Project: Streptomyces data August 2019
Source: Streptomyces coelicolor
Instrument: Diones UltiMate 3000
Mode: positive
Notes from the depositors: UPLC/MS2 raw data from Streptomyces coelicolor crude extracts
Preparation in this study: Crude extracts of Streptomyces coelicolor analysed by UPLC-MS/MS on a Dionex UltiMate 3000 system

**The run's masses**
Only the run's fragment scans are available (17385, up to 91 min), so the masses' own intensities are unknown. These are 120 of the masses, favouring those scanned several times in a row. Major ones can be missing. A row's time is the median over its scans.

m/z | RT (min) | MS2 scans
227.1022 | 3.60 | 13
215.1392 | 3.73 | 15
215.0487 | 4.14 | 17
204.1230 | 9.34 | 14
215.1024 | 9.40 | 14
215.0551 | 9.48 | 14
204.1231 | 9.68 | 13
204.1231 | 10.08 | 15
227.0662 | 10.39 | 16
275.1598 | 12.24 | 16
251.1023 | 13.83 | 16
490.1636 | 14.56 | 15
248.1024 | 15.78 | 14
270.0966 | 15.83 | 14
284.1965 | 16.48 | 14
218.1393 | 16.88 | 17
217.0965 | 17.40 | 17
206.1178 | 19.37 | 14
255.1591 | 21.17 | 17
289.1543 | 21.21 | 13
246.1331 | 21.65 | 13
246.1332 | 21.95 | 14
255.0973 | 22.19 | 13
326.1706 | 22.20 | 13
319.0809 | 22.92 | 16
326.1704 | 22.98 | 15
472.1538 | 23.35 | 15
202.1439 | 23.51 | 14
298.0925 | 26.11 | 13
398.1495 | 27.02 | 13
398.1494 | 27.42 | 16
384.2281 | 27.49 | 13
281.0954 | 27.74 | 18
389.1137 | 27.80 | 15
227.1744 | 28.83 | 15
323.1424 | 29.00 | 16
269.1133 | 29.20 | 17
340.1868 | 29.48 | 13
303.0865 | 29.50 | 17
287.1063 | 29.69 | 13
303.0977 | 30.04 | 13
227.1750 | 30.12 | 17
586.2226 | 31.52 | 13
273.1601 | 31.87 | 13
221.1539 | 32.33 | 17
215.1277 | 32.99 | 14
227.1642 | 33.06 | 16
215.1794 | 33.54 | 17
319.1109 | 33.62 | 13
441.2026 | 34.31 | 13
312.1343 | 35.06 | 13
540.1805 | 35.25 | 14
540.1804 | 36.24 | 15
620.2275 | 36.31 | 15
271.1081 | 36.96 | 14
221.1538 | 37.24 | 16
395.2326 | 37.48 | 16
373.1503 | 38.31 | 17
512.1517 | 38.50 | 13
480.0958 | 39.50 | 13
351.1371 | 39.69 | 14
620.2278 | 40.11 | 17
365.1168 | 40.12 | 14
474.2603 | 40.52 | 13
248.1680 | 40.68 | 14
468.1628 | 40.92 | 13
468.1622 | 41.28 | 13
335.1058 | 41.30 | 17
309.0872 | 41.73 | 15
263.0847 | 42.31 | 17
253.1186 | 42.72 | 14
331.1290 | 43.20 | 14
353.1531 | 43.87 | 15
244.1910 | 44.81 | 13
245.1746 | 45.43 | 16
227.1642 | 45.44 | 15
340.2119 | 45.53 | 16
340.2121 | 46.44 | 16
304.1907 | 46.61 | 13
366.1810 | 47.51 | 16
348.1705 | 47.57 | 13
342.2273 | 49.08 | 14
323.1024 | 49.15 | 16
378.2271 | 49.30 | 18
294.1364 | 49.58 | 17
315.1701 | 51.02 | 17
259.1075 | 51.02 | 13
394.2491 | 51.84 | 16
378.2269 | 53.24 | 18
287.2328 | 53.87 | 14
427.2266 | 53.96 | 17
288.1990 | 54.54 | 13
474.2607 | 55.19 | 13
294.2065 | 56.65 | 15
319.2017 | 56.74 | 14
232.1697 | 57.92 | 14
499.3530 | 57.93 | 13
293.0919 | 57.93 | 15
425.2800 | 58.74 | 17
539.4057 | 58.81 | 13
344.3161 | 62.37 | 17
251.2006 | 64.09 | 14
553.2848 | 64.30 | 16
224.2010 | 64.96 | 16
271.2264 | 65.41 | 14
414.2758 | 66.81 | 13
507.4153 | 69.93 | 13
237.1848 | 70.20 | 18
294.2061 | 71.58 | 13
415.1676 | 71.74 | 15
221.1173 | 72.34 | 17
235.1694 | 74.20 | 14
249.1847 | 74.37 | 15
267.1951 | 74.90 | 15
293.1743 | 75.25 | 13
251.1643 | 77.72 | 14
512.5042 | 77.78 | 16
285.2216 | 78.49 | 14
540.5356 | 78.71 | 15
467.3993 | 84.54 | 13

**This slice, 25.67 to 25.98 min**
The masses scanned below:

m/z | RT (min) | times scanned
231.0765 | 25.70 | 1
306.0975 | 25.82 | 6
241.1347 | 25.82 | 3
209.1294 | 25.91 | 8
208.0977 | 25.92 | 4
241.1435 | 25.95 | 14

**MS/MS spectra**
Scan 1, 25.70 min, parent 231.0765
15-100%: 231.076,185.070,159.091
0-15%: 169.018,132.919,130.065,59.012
The ion is C12H11N2O3+. Estimated probability 0.99.
Peak formulas, by exact mass: 59.012: C2H3O2+ (C10H8N2O lost) | 130.065: C9H8N+ (C3H3NO3 lost) | 159.091: C10H11N2+ (C2O3 lost) | 185.070: C11H9N2O+ (CH2O2 lost) | 231.076: precursor

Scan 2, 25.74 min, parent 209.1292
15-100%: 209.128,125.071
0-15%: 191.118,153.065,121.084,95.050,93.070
The ion is C11H17N2O2+. Estimated probability 0.97.
Peak formulas, by exact mass: 93.070: C7H9+ (C4H8N2O2 lost) | 95.050: C6H7O+ (C5H10N2O lost) | 125.071: C6H9N2O+ (C5H8O lost) | 153.065: C7H9N2O2+ (C4H8 lost) | 191.118: C11H15N2O+ (H2O lost) | 209.128: precursor

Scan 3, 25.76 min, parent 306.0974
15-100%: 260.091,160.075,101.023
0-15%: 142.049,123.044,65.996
Ion C15H16NO6+, likely [M+H]+ of C15H15NO6; structure open. Estimated probability 0.89.
Peak formulas, by exact mass: 101.023: C4H5O3+ | 142.049: C6H8NO3+ (C9H8O3 lost) | 160.075: C10H10NO+ (C5H6O5 lost) | 260.091: C14H14NO4+ (CH2O2 lost)

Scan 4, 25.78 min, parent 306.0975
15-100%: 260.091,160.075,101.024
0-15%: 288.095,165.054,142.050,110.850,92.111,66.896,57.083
Ion C15H16NO6+, likely [M+H]+ of C15H15NO6; structure open. Estimated probability 0.89.
Peak formulas, by exact mass: 101.024: C4H5O3+ | 142.050: C6H8NO3+ (C9H8O3 lost) | 160.075: C10H10NO+ (C5H6O5 lost) | 165.054: C9H9O3+ (C6H7NO3 lost) | 260.091: C14H14NO4+ (CH2O2 lost)

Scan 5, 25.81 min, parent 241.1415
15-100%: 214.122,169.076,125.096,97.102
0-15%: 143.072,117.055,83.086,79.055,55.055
Best ion formula, uncertain: C13H21O4+. Much of the strong signal is not assigned to this ion.

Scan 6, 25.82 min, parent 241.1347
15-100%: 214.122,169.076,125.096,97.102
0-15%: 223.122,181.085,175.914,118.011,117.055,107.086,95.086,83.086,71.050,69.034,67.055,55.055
The ion is C15H17N2O+. Estimated probability 1.00.
Peak formulas, by exact mass: 55.055: C4H7+ (C11H10N2O lost) | 83.086: C6H11+ (C9H6N2O lost) | 97.102: C7H13+ (C8H4N2O lost) | 107.086: C8H11+ (C7H6N2O lost) | 125.096: C8H13O+ (C7H4N2 lost) | 169.076: C11H9N2+ (C4H8O lost) | 214.122: C14H16NO+ (HCN lost)

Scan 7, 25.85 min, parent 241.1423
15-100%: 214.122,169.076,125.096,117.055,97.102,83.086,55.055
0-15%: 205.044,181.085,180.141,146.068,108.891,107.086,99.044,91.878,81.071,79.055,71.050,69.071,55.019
Best ion formula, uncertain: C13H21O4+. Estimated probability 0.84.
Peak formulas, by exact mass: 55.019: C3H3O+ (C10H18O3 lost) | 55.055: C4H7+ (C9H14O4 lost) | 69.071: C5H9+ (C8H12O4 lost) | 79.055: C6H7+ (C7H14O4 lost) | 81.071: C6H9+ (C7H12O4 lost) | 83.086: C6H11+ (C7H10O4 lost) | 97.102: C7H13+ (C6H8O4 lost) | 99.044: C5H7O2+ (C8H14O2 lost) | 107.086: C8H11+ (C5H10O4 lost) | 117.055: C5H9O3+ (C8H12O lost) | 125.096: C8H13O+ (C5H8O3 lost)

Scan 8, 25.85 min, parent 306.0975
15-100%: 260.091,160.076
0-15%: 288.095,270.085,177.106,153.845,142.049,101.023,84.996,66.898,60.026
Ion C15H16NO6+, likely [M+H]+ of C15H15NO6; structure open. Estimated probability 0.89.
Peak formulas, by exact mass: 101.023: C4H5O3+ | 142.049: C6H8NO3+ (C9H8O3 lost) | 160.076: C10H10NO+ (C5H6O5 lost) | 260.091: C14H14NO4+ (CH2O2 lost)

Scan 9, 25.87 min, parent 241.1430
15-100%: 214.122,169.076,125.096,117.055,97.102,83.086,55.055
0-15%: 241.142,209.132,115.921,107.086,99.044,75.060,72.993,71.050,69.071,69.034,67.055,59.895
Best ion formula, uncertain: C13H21O4+. Estimated probability 0.84.
Peak formulas, by exact mass: 55.055: C4H7+ (C9H14O4 lost) | 67.055: C5H7+ (C8H14O4 lost) | 69.034: C4H5O+ (C9H16O3 lost) | 69.071: C5H9+ (C8H12O4 lost) | 71.050: C4H7O+ (C9H14O3 lost) | 72.993: C2HO3+ (C11H20O lost) | 83.086: C6H11+ (C7H10O4 lost) | 97.102: C7H13+ (C6H8O4 lost) | 99.044: C5H7O2+ (C8H14O2 lost) | 107.086: C8H11+ (C5H10O4 lost) | 117.055: C5H9O3+ (C8H12O lost) | 125.096: C8H13O+ (C5H8O3 lost) | 241.142: precursor

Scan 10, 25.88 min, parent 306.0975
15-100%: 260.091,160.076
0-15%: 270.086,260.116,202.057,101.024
Ion C15H16NO6+, likely [M+H]+ of C15H15NO6; structure open. Estimated probability 0.89.
Peak formulas, by exact mass: 101.024: C4H5O3+ | 160.076: C10H10NO+ (C5H6O5 lost) | 260.091: C14H14NO4+ (CH2O2 lost)

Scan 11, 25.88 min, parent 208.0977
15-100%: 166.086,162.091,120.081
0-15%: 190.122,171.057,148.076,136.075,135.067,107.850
[M+H]+ of C11H13NO3; probably N-acetylphenylalanine, CC(=O)NC(Cc1ccccc1)C(=O)O or a near isomer. Estimated probability 0.75. Likely class: Carboxylic acids and derivatives.
Ranked candidates for C11H13NO3 [M+H]+: 46% N-acetylphenylalanine, CC(=O)NC(Cc1ccccc1)C(=O)O | 54% not listed
Peak formulas, by exact mass: 120.081: C8H10N+ (C3H4O3 lost) | 136.075: C8H10NO+ (C3H4O2 lost) | 148.076: C9H10NO+ (C2H4O2 lost) | 162.091: C10H12NO+ (CH2O2 lost) | 166.086: C9H12NO2+ (C2H2O lost)

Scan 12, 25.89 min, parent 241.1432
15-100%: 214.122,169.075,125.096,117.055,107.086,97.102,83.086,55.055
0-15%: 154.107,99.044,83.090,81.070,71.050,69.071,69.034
Best ion formula, uncertain: C13H21O4+. Estimated probability 0.84.
Peak formulas, by exact mass: 55.055: C4H7+ (C9H14O4 lost) | 69.034: C4H5O+ (C9H16O3 lost) | 69.071: C5H9+ (C8H12O4 lost) | 71.050: C4H7O+ (C9H14O3 lost) | 81.070: C6H9+ (C7H12O4 lost) | 83.086: C6H11+ (C7H10O4 lost) | 97.102: C7H13+ (C6H8O4 lost) | 99.044: C5H7O2+ (C8H14O2 lost) | 107.086: C8H11+ (C5H10O4 lost) | 117.055: C5H9O3+ (C8H12O lost) | 125.096: C8H13O+ (C5H8O3 lost)

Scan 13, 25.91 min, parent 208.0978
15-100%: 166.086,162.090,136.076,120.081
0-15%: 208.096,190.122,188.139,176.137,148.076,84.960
[M+H]+ of C11H13NO3; probably N-acetylphenylalanine, CC(=O)NC(Cc1ccccc1)C(=O)O or a near isomer. Estimated probability 0.75. Likely class: Carboxylic acids and derivatives.
Ranked candidates for C11H13NO3 [M+H]+: 46% N-acetylphenylalanine, CC(=O)NC(Cc1ccccc1)C(=O)O | 54% not listed
Peak formulas, by exact mass: 120.081: C8H10N+ (C3H4O3 lost) | 136.076: C8H10NO+ (C3H4O2 lost) | 148.076: C9H10NO+ (C2H4O2 lost) | 162.090: C10H12NO+ (CH2O2 lost) | 166.086: C9H12NO2+ (C2H2O lost) | 208.096: precursor

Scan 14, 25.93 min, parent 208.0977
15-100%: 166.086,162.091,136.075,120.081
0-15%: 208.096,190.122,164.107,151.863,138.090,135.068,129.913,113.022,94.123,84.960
[M+H]+ of C11H13NO3; probably N-acetylphenylalanine, CC(=O)NC(Cc1ccccc1)C(=O)O or a near isomer. Estimated probability 0.74. Likely class: Carboxylic acids and derivatives.
Ranked candidates for C11H13NO3 [M+H]+: 45% N-acetylphenylalanine, CC(=O)NC(Cc1ccccc1)C(=O)O | 55% not listed
Peak formulas, by exact mass: 120.081: C8H10N+ (C3H4O3 lost) | 136.075: C8H10NO+ (C3H4O2 lost) | 138.090: C8H12NO+ (C3H2O2 lost) | 162.091: C10H12NO+ (CH2O2 lost) | 164.107: C10H14NO+ (CO2 lost) | 166.086: C9H12NO2+ (C2H2O lost) | 208.096: precursor

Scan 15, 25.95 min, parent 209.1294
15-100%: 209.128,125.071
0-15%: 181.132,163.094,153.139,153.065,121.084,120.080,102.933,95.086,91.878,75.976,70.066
Best ion formula, uncertain: C11H17N2O2+. Estimated probability 0.63.
Peak formulas, by exact mass: 70.066: C4H8N+ (C7H9NO2 lost) | 95.086: C7H11+ (C4H6N2O2 lost) | 120.080: C8H10N+ (C3H7NO2 lost) | 125.071: C6H9N2O+ (C5H8O lost) | 153.065: C7H9N2O2+ (C4H8 lost) | 153.139: C9H17N2+ (C2O2 lost) | 181.132: C10H17N2O+ (CO lost) | 209.128: precursor

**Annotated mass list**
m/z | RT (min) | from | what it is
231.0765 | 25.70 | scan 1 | C12H11N2O3+
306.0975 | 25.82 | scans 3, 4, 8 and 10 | probably C15H15NO6 [M+H]+
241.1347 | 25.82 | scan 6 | C15H17N2O+
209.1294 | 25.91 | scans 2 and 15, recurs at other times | C11H17N2O2+ (perhaps background, or a peak's tail)
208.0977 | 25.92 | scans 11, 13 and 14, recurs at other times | likely N-acetylphenylalanine or an isomer, C11H13NO3 [M+H]+ (perhaps background, or a peak's tail)
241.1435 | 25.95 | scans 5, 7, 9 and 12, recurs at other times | tentatively C13H21O4+ (the spectrum may be mixed) (perhaps background, or a peak's tail)